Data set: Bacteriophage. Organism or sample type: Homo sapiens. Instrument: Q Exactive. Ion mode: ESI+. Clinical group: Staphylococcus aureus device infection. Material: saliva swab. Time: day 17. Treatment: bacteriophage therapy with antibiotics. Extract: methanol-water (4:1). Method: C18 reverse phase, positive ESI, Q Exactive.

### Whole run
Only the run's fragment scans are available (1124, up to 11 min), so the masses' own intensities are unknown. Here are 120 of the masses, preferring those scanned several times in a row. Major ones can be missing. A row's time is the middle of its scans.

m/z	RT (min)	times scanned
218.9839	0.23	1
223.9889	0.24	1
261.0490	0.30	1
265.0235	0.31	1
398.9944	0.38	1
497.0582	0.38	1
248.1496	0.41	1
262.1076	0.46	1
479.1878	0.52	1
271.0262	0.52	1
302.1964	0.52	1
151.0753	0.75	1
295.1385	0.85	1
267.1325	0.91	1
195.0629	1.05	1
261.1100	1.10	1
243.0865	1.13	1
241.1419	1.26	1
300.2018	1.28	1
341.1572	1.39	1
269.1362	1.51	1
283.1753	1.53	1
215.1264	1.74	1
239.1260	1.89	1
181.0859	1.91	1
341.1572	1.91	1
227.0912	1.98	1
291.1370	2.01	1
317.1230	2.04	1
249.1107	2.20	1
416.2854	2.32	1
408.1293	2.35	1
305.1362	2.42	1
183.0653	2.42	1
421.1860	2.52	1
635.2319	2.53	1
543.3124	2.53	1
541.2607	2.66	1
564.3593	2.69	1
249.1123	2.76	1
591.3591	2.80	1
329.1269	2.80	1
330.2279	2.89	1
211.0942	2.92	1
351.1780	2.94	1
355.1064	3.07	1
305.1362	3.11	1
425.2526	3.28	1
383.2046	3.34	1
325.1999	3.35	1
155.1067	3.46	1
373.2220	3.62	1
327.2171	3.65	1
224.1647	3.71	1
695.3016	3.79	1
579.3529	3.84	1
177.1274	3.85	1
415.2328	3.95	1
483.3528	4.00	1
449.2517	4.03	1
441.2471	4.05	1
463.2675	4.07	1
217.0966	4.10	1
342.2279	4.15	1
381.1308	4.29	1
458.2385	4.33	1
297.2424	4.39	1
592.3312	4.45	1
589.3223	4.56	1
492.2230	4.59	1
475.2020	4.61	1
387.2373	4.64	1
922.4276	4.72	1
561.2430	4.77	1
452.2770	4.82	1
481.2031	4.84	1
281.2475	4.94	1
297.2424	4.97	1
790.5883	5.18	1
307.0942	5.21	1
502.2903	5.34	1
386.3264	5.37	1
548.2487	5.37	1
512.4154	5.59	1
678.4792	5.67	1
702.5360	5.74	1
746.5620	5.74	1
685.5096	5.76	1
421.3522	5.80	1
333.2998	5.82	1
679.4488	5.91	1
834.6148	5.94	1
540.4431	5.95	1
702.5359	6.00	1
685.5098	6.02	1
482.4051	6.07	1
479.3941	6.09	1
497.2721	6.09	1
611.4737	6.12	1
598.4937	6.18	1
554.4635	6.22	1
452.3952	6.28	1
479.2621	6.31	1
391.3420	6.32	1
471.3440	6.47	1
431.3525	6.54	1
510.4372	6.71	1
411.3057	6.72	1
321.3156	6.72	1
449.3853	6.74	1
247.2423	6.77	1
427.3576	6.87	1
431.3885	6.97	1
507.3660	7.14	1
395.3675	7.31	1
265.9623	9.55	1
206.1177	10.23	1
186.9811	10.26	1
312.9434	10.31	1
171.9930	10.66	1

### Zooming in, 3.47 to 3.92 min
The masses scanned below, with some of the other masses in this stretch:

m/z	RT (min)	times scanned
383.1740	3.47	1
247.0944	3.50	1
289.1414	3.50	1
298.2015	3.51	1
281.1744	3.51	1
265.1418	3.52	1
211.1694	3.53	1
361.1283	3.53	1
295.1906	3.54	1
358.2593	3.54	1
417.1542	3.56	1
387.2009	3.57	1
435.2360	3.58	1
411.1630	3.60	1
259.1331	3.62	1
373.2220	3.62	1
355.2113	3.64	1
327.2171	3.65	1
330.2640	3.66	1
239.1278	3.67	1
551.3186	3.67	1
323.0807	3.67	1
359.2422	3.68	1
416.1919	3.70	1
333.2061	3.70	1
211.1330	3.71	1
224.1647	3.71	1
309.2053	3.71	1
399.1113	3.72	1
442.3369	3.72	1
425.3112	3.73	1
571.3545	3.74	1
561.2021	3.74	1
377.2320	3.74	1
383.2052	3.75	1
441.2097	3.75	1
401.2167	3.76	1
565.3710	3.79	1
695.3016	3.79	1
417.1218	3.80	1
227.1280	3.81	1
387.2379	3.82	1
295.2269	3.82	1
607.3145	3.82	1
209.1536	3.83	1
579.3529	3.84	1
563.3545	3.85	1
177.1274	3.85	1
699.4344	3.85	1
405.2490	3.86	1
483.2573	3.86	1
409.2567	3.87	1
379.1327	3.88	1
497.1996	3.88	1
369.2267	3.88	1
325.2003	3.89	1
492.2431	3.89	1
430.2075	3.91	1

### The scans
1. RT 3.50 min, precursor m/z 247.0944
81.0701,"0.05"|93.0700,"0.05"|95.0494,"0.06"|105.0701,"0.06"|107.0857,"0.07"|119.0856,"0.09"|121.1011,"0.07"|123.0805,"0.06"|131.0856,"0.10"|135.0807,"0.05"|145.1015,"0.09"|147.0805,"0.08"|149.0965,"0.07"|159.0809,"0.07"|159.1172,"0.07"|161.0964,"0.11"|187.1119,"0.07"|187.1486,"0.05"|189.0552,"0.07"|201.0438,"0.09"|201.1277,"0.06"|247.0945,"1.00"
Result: Ion formula probably C12H16NaO4+. This spectrum alone may not be enough to confirm it.
Fragment ions: 81.0701 C6H9+ | 93.0700 C7H9+ | 95.0494 C6H7O+ | 105.0701 C8H9+ | 107.0857 C8H11+ | 119.0856 C9H11+ | 121.1011 C9H13+ | 123.0805 C8H11O+ | 131.0856 C10H11+ | 135.0807 C9H11O+ | 145.1015 C11H13+ | 147.0805 C10H11O+ | 149.0965 C10H13O+ | 159.0809 C11H11O+ | 161.0964 C11H13O+ | 247.0945 C12H16NaO4+ (precursor)

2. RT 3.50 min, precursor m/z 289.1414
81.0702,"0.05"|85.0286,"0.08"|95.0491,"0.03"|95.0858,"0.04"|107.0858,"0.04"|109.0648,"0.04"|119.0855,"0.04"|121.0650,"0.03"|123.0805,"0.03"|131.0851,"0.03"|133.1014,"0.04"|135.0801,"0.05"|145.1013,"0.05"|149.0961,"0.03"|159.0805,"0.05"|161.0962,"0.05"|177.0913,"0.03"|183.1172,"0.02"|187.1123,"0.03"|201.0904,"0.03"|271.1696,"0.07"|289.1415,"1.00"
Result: Ion formula probably C15H22NaO4+.
Fragment ions: 81.0702 C6H9+ | 85.0286 C4H5O2+ | 95.0491 C6H7O+ | 95.0858 C7H11+ | 107.0858 C8H11+ | 109.0648 C7H9O+ | 119.0855 C9H11+ | 121.0650 C8H9O+ | 123.0805 C8H11O+ | 131.0851 C10H11+ | 133.1014 C10H13+ | 135.0801 C9H11O+ | 145.1013 C11H13+ | 149.0961 C10H13O+ | 159.0805 C11H11O+ | 161.0962 C11H13O+ | 177.0913 C11H13O2+ | 183.1172 C14H15+ | 187.1123 C13H15O+ | 201.0904 C13H13O2+ | 289.1415 C15H22NaO4+ (precursor)

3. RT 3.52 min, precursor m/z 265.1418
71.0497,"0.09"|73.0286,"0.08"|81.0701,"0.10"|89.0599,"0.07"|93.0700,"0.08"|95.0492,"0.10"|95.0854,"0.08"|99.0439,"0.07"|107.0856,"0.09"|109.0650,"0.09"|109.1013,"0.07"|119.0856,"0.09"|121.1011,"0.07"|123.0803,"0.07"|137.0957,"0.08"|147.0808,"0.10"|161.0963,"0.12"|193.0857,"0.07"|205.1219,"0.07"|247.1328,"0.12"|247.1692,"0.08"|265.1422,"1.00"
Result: Ion formula probably C13H22NaO4+. May be an in-source fragment.
Fragment ions: 71.0497 C4H7O+ | 73.0286 C3H5O2+ | 81.0701 C6H9+ | 89.0599 C4H9O2+ | 93.0700 C7H9+ | 95.0492 C6H7O+ | 95.0854 C7H11+ | 99.0439 C5H7O2+ | 107.0856 C8H11+ | 109.0650 C7H9O+ | 109.1013 C8H13+ | 119.0856 C9H11+ | 121.1011 C9H13+ | 123.0803 C8H11O+ | 137.0957 C9H13O+ | 147.0808 C10H11O+ | 161.0963 C11H13O+ | 205.1219 C13H17O2+ | 265.1422 C13H22NaO4+ (precursor)

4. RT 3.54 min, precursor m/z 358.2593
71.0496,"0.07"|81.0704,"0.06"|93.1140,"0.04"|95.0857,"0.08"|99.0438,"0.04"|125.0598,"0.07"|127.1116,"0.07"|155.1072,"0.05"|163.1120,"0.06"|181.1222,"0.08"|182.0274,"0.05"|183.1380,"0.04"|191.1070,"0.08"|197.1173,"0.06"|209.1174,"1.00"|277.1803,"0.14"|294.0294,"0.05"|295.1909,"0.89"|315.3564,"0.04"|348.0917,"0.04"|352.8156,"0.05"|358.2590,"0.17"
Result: By mass alone: 127.1116 C8H15O+, 125.0598 C7H9O2+, 95.0857 C7H11+, 81.0704 C6H9+, 71.0496 C4H7O+. Formula candidates: C19H36NO5+ 0.41.

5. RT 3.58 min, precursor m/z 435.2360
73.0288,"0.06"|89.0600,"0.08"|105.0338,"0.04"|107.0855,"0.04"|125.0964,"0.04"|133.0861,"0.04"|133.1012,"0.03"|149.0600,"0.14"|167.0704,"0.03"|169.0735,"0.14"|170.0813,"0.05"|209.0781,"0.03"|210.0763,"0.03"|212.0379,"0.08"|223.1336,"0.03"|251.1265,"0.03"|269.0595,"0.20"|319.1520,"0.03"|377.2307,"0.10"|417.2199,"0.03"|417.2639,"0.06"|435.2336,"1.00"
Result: Ion formula probably C22H36NaO7+. A better scan would help confirm this.
Fragment ions: 73.0288 C3H5O2+ | 89.0600 C4H9O2+ | 105.0338 C7H5O+ | 107.0855 C8H11+ | 125.0964 C8H13O+ | 133.0861 C6H13O3+ | 133.1012 C10H13+ | 149.0600 C9H9O2+ | 167.0704 C9H11O3+ | 209.0781 C9H14NaO4+ | 223.1336 C13H19O3+ | 251.1265 C12H20NaO4+ | 319.1520 C16H24NaO5+ | 377.2307 C20H34NaO5+ | 435.2336 C22H36NaO7+ (precursor)

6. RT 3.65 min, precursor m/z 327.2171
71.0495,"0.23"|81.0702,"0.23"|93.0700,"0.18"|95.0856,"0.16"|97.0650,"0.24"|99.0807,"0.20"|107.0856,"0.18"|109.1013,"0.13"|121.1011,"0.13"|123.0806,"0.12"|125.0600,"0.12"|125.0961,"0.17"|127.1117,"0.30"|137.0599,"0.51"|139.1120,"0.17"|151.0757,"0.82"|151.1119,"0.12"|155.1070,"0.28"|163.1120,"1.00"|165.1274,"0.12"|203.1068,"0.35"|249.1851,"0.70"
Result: Ion C18H31O5+, likely [M+H]+ of C18H30O5; structure open.
Fragment ions: 71.0495 C4H7O+ | 81.0702 C6H9+ | 93.0700 C7H9+ | 95.0856 C7H11+ | 97.0650 C6H9O+ | 99.0807 C6H11O+ | 107.0856 C8H11+ | 109.1013 C8H13+ | 121.1011 C9H13+ | 123.0806 C8H11O+ | 125.0600 C7H9O2+ | 125.0961 C8H13O+ | 127.1117 C8H15O+ | 137.0599 C8H9O2+ | 139.1120 C9H15O+ | 151.0757 C9H11O2+ | 151.1119 C10H15O+ | 155.1070 C9H15O2+ | 163.1120 C11H15O+ | 165.1274 C11H17O+ | 249.1851 C16H25O2+
Chance of each structure for C18H30O5 [M+H]+: CC1CCC2C(C)C(CCCO)OC3OC4(C)CCC1C32OO4, p=0.14 | not listed, p=0.86

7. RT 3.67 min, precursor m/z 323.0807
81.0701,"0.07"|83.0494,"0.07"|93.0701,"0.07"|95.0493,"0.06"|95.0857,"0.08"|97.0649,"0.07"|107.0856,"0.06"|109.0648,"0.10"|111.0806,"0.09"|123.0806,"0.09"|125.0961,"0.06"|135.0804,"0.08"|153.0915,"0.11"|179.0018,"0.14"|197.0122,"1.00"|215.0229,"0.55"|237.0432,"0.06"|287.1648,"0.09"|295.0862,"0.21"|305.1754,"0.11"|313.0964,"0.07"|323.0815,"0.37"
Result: Likely metal adduct ion. A better scan would help confirm this.

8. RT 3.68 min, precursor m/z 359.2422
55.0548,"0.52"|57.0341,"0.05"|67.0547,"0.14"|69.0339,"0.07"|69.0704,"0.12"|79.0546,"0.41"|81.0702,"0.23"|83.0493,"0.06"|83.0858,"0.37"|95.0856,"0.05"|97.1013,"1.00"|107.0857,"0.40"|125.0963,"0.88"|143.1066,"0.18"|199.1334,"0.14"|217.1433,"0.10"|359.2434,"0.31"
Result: Formula candidates: C19H35O6+ 0.68. If right, neutral C19H34O6, [M+H]+. If C19H35O6+: fragment formulas: 217.1433 C11H21O4+, 199.1334 C11H19O3+, 143.1066 C8H15O2+, 125.0963 C8H13O+, 107.0857 C8H11+, 97.1013 C7H13+, 95.0856 C7H11+, 83.0858 C6H11+, 83.0493 C5H7O+, 81.0702 C6H9+, 79.0546 C6H7+, 69.0704 C5H9+, 69.0339 C4H5O+, 67.0547 C5H7+, 57.0341 C3H5O+, 55.0548 C4H7+.

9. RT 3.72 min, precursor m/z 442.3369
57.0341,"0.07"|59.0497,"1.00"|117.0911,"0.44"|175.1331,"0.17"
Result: Likely PPG (7), CC(O)COC(C)COC(C)COC(C)COC(C)COC(C)COC(C)CO (C21H44O8, [M+NH4]+). Class: Organooxygen compounds.
Fragment ions: 57.0341 C3H5O+ | 59.0497 C3H7O+ | 117.0911 C6H13O2+ | 175.1331 C9H19O3+
Chance of each structure for C21H44O8 [M+NH4]+: PPG (7), CC(O)COC(C)COC(C)COC(C)COC(C)COC(C)COC(C)CO, p=0.86 | CC(O)COCC(C)OCC(C)OCC(C)OCC(C)OCC(C)OCC(C)O, p=0.03 | not listed, p=0.11

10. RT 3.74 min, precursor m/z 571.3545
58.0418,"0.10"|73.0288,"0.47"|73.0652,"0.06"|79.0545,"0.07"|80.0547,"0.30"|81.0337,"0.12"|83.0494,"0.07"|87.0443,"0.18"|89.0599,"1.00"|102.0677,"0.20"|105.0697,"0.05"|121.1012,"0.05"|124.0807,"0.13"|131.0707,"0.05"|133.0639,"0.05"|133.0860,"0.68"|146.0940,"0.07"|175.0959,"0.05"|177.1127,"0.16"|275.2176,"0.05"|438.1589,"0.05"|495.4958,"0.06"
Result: By mass alone: 133.0860 C6H13O3+, 131.0707 C6H11O3+, 89.0599 C4H9O2+, 87.0443 C4H7O2+, 83.0494 C5H7O+, 81.0337 C5H5O+, 79.0545 C6H7+, 73.0652 C4H9O+, 73.0288 C3H5O2+. Often a marker: 133.0860 (polyethylene glycol unit), 89.0599 (polyethylene glycol unit); isomers are possible.

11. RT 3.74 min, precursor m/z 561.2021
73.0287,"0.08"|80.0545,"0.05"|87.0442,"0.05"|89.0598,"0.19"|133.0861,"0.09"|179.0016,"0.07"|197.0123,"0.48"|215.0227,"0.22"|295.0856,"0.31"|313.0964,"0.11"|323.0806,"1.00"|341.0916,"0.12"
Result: By mass alone: 133.0861 C6H13O3+, 89.0598 C4H9O2+, 87.0442 C4H7O2+, 73.0287 C3H5O2+. Often a marker: 89.0598 (polyethylene glycol unit); isomers are possible.

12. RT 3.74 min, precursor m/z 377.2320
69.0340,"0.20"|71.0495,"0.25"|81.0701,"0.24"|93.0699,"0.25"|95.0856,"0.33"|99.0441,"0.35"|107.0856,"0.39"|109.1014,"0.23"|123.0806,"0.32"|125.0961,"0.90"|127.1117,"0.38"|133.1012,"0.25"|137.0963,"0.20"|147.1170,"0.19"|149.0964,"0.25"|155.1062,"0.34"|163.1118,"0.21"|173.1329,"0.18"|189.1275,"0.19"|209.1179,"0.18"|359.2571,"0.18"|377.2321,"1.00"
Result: Ion formula probably C22H33O5+.
Fragment ions: 69.0340 C4H5O+ | 71.0495 C4H7O+ | 81.0701 C6H9+ | 93.0699 C7H9+ | 95.0856 C7H11+ | 99.0441 C5H7O2+ | 107.0856 C8H11+ | 109.1014 C8H13+ | 123.0806 C8H11O+ | 125.0961 C8H13O+ | 127.1117 C8H15O+ | 133.1012 C10H13+ | 137.0963 C9H13O+ | 147.1170 C11H15+ | 149.0964 C10H13O+ | 155.1062 C9H15O2+ | 163.1118 C11H15O+ | 173.1329 C13H17+ | 189.1275 C13H17O+ | 209.1179 C12H17O3+ | 377.2321 C22H33O5+ (precursor)

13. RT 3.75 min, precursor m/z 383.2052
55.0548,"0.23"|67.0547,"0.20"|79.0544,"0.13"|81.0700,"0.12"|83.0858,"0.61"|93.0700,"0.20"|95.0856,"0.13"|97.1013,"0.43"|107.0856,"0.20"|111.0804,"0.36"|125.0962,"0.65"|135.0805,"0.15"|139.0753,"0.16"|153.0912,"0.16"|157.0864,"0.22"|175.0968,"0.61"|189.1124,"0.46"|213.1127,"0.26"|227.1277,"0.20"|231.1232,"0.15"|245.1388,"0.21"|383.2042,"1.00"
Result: Formula candidates: C20H31O7+ 0.81. If C20H31O7+: assigned product ions: 245.1388 C12H21O5+, 231.1232 C11H19O5+, 227.1277 C12H19O4+, 213.1127 C11H17O4+, 189.1124 C9H17O4+, 175.0968 C8H15O4+, 157.0864 C8H13O3+, 153.0912 C9H13O2+, 139.0753 C8H11O2+, 135.0805 C9H11O+, 125.0962 C8H13O+, 111.0804 C7H11O+, 107.0856 C8H11+, 97.1013 C7H13+, 95.0856 C7H11+, 93.0700 C7H9+, 83.0858 C6H11+, 81.0700 C6H9+, 79.0544 C6H7+, 67.0547 C5H7+, 55.0548 C4H7+.

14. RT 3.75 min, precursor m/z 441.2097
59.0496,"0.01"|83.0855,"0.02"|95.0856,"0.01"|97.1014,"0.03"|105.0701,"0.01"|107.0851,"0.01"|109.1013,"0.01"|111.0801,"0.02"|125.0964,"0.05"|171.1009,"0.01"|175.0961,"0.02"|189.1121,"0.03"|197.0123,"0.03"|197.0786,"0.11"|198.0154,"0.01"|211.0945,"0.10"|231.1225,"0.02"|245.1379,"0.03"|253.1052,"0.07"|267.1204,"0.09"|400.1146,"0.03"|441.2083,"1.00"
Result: Ion formula probably C20H34NaO9+.
Fragment ions: 59.0496 C3H7O+ | 83.0855 C6H11+ | 95.0856 C7H11+ | 97.1014 C7H13+ | 105.0701 C8H9+ | 107.0851 C8H11+ | 109.1013 C8H13+ | 111.0801 C7H11O+ | 125.0964 C8H13O+ | 171.1009 C9H15O3+ | 175.0961 C8H15O4+ | 189.1121 C9H17O4+ | 197.0786 C8H14NaO4+ | 211.0945 C9H16NaO4+ | 231.1225 C11H19O5+ | 245.1379 C12H21O5+ | 253.1052 C11H18NaO5+ | 267.1204 C12H20NaO5+ | 441.2083 C20H34NaO9+ (precursor)

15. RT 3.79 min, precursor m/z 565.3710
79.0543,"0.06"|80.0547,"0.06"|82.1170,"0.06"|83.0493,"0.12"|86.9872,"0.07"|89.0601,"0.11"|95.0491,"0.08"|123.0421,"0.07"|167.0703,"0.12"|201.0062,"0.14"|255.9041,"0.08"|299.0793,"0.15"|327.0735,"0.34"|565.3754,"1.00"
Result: By mass alone: 95.0491 C6H7O+, 89.0601 C4H9O2+, 83.0493 C5H7O+, 79.0543 C6H7+. Often a marker: 89.0601 (polyethylene glycol unit); isomers are possible.

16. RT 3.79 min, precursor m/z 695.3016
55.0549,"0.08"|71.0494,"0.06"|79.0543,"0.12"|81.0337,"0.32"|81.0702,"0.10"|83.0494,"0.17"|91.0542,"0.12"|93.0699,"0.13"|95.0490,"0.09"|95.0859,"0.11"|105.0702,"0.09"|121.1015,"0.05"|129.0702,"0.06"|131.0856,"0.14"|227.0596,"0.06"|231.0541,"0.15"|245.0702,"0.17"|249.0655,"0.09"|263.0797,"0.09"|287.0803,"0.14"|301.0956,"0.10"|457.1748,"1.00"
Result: By mass alone: 131.0856 C10H11+, 129.0702 C10H9+, 121.1015 C9H13+, 105.0702 C8H9+, 95.0859 C7H11+, 95.0490 C6H7O+, 93.0699 C7H9+, 91.0542 C7H7+, 83.0494 C5H7O+, 81.0702 C6H9+, 81.0337 C5H5O+, 79.0543 C6H7+, 71.0494 C4H7O+, 55.0549 C4H7+.

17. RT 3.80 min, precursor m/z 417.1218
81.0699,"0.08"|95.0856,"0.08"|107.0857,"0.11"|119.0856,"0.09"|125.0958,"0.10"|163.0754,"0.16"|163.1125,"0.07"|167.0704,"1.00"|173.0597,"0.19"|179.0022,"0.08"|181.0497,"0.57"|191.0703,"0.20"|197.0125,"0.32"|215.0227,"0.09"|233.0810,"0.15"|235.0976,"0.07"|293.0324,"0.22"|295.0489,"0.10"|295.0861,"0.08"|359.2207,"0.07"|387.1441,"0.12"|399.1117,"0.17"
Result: Precursor loses H2O to 399.1117. By mass alone: 125.0958 C8H13O+, 119.0856 C9H11+, 107.0857 C8H11+, 95.0856 C7H11+, 81.0699 C6H9+.

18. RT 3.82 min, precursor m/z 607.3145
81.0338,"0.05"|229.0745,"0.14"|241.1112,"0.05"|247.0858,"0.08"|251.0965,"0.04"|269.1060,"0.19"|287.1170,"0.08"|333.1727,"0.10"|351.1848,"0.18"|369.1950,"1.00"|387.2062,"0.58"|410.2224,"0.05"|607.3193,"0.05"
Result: Ion C33H43N4O7+, likely [M+H]+ of C33H42N4O7; structure open. A better scan would help confirm this.
Fragment ions: 81.0338 C5H5O+ | 229.0745 C13H11NO3+• | 333.1727 C22H23NO2+• | 351.1848 C25H23N2+ | 369.1950 C22H27NO4+• | 387.2062 C25H27N2O2+ | 410.2224 C27H28N3O+ | 607.3193 C33H43N4O7+ (precursor)

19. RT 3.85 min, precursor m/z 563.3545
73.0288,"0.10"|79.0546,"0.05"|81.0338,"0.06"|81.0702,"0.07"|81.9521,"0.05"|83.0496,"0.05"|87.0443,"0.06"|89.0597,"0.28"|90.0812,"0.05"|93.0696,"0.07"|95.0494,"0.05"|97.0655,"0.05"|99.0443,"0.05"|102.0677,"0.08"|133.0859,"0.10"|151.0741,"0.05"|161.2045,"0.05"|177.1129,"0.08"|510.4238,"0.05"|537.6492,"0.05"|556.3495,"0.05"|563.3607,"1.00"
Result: By mass alone: 133.0859 C6H13O3+, 99.0443 C5H7O2+, 97.0655 C6H9O+, 95.0494 C6H7O+, 93.0696 C7H9+, 89.0597 C4H9O2+, 87.0443 C4H7O2+, 83.0496 C5H7O+, 81.0702 C6H9+, 81.0338 C5H5O+, 79.0546 C6H7+, 73.0288 C3H5O2+. Often a marker: 133.0859 (polyethylene glycol unit), 89.0597 (polyethylene glycol unit); isomers are possible. Formula candidates: C27H51N2O10+ 0.10.

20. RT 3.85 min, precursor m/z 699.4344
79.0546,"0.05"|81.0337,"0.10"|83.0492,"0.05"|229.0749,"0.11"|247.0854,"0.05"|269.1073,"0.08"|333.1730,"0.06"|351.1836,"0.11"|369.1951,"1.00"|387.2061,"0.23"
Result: By mass alone: 83.0492 C5H7O+, 81.0337 C5H5O+, 79.0546 C6H7+.

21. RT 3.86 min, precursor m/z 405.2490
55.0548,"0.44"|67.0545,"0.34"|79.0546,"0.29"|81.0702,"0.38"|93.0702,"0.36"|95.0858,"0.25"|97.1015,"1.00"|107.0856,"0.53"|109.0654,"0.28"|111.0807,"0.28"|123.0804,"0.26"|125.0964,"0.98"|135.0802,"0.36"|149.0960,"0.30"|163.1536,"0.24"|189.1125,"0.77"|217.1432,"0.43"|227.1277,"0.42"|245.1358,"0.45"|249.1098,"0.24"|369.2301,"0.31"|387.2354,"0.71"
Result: Ion formula probably C20H37O8+.
Fragment ions: 55.0548 C4H7+ | 67.0545 C5H7+ | 79.0546 C6H7+ | 81.0702 C6H9+ | 93.0702 C7H9+ | 95.0858 C7H11+ | 97.1015 C7H13+ | 107.0856 C8H11+ | 109.0654 C7H9O+ | 111.0807 C7H11O+ | 123.0804 C8H11O+ | 125.0964 C8H13O+ | 135.0802 C9H11O+ | 149.0960 C10H13O+ | 189.1125 C9H17O4+ | 217.1432 C11H21O4+ | 227.1277 C12H19O4+

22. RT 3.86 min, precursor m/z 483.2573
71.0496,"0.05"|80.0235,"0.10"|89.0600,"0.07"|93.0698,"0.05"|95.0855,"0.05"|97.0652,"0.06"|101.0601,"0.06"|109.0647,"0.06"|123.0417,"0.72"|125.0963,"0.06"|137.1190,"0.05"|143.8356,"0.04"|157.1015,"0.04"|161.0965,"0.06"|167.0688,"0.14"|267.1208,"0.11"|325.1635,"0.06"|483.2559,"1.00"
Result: Ion formula probably C23H40NaO9+. Another ion of the same compound would help confirm this.
Fragment ions: 71.0496 C4H7O+ | 89.0600 C4H9O2+ | 93.0698 C7H9+ | 95.0855 C7H11+ | 97.0652 C6H9O+ | 101.0601 C5H9O2+ | 109.0647 C7H9O+ | 123.0417 C5H8NaO2+ | 125.0963 C8H13O+ | 157.1015 C12H13+ | 161.0965 C11H13O+ | 167.0688 C7H12NaO3+ | 267.1208 C12H20NaO5+ | 325.1635 C15H26NaO6+ | 483.2559 C23H40NaO9+ (precursor)

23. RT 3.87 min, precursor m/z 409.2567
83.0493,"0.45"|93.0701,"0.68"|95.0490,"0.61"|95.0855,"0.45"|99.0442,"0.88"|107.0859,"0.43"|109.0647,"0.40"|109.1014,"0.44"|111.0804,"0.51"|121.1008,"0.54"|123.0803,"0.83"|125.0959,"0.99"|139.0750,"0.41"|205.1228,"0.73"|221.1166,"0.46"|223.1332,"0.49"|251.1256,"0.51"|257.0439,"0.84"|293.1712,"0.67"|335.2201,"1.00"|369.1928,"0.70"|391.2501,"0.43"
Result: By mass alone: 125.0959 C8H13O+, 123.0803 C8H11O+, 121.1008 C9H13+, 111.0804 C7H11O+, 109.1014 C8H13+, 109.0647 C7H9O+, 107.0859 C8H11+, 99.0442 C5H7O2+, 95.0855 C7H11+, 95.0490 C6H7O+, 93.0701 C7H9+, 83.0493 C5H7O+. Formula candidates: C21H36F3O4+ 0.12.

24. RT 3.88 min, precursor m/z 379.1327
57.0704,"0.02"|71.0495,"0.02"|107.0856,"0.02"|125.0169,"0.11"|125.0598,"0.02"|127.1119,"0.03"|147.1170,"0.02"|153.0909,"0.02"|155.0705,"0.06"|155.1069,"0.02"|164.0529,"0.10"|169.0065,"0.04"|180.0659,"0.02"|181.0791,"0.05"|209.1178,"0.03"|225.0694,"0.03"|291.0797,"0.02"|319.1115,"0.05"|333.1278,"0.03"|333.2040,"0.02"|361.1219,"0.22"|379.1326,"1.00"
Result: Ion C18H23N2O5S+, likely [M+H]+ of C18H22N2O5S; structure open.
Fragment ions: 57.0704 C4H9+ | 71.0495 C4H7O+ | 107.0856 C8H11+ | 125.0169 C5H5N2S+ | 125.0598 C7H9O2+ | 127.1119 C8H15O+ | 147.1170 C11H15+ | 153.0909 C9H13O2+ | 155.0705 C8H11O3+ | 155.1069 C9H15O2+ | 164.0529 C9H10NS+ | 169.0065 C6H5N2O2S+ | 180.0659 C9H10NO3+ | 181.0791 C9H13N2S+ | 209.1178 C12H17O3+ | 225.0694 C10H13N2O2S+ | 291.0797 C14H15N2O3S+ | 319.1115 C16H19N2O3S+ | 333.1278 C17H21N2O3S+ | 361.1219 C18H21N2O4S+ | 379.1326 C18H23N2O5S+ (precursor)

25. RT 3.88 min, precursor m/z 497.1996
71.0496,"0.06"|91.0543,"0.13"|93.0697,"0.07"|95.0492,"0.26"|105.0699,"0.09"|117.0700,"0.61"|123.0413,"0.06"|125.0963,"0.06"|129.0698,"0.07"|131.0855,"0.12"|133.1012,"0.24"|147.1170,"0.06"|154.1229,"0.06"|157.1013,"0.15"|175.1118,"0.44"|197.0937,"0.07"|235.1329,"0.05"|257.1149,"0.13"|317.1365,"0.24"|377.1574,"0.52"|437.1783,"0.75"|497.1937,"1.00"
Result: Precursor loses C2H4O2 to 437.1783, C6H12O6 to 317.1365. By mass alone: 157.1013 C12H13+, 154.1229 C9H16NO+, 147.1170 C11H15+, 133.1012 C10H13+, 131.0855 C10H11+, 129.0698 C10H9+, 125.0963 C8H13O+, 117.0700 C9H9+, 105.0699 C8H9+, 95.0492 C6H7O+, 93.0697 C7H9+, 91.0543 C7H7+, 71.0496 C4H7O+. Often a marker: 91.0543 (benzyl or tropylium); isomers are possible. Formula candidates: C22H34NaO11+ 0.45.

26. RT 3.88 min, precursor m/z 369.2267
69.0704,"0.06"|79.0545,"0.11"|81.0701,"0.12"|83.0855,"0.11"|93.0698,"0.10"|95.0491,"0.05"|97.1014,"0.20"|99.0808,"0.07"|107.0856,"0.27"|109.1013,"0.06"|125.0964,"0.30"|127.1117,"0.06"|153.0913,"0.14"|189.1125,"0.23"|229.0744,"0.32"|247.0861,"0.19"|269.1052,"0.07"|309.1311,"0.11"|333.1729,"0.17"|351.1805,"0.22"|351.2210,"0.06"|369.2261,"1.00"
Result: Ion formula probably C20H33O6+. A better scan would help confirm this.
Fragment ions: 69.0704 C5H9+ | 79.0545 C6H7+ | 81.0701 C6H9+ | 83.0855 C6H11+ | 93.0698 C7H9+ | 95.0491 C6H7O+ | 97.1014 C7H13+ | 99.0808 C6H11O+ | 107.0856 C8H11+ | 109.1013 C8H13+ | 125.0964 C8H13O+ | 127.1117 C8H15O+ | 153.0913 C9H13O2+ | 189.1125 C9H17O4+ | 369.2261 C20H33O6+ (precursor)

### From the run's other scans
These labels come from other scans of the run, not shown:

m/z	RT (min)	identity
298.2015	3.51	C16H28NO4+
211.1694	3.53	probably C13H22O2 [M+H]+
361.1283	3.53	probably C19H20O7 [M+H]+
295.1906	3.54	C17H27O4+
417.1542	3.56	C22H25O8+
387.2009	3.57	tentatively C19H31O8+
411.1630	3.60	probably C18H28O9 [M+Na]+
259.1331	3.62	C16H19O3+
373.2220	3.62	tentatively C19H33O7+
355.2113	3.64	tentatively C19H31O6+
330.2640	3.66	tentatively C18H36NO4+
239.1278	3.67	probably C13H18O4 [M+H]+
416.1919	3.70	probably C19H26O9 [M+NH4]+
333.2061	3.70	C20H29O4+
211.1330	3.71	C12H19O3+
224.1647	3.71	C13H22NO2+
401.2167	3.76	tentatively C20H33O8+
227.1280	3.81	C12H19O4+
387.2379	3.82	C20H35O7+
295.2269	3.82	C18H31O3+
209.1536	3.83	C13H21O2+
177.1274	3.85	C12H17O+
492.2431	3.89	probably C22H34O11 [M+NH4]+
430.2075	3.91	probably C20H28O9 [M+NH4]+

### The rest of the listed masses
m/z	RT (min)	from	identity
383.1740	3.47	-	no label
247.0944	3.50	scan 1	tentatively C12H16NaO4+
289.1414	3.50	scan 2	tentatively C15H22NaO4+
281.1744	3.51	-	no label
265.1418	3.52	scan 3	tentatively C13H22NaO4+
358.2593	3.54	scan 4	no label
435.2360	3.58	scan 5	tentatively C22H36NaO7+
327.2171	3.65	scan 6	probably C18H30O5 [M+H]+
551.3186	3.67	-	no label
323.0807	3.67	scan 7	probably a metal adduct ion
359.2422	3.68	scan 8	no label
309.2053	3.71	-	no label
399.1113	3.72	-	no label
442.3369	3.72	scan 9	likely PPG (7), C21H44O8 [M+NH4]+, usually a lab contaminant
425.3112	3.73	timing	probably [M+H]+ of the molecule that gives 442.3369 (likely PPG (7)), usually a lab contaminant
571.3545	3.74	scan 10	no label
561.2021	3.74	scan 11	no label
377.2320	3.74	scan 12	tentatively C22H33O5+
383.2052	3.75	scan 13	no label
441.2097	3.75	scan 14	tentatively C20H34NaO9+
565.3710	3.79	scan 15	no label
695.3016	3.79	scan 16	no label
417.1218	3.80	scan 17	no label
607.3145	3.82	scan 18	probably C33H42N4O7 [M+H]+
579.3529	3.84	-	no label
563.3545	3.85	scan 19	no label
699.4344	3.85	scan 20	no label
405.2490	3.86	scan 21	tentatively C20H37O8+
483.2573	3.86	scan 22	tentatively C23H40NaO9+
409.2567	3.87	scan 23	no label
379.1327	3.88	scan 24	probably C18H22N2O5S [M+H]+
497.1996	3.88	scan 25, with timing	probably [M+Na]+ of the molecule that gives 492.2431 (C22H34O11)
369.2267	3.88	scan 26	tentatively C20H33O6+
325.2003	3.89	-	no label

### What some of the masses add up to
- At 3.72 min, 2 masses probably come from one molecule, likely PPG (7) (C21H44O8), usually a lab contaminant: 442.3369 [M+NH4]+ and 425.3112 [M+H]+.
- At 3.89 min, 2 masses probably come from one molecule, C22H34O11: 492.2431 [M+NH4]+ and 497.1996 [M+Na]+.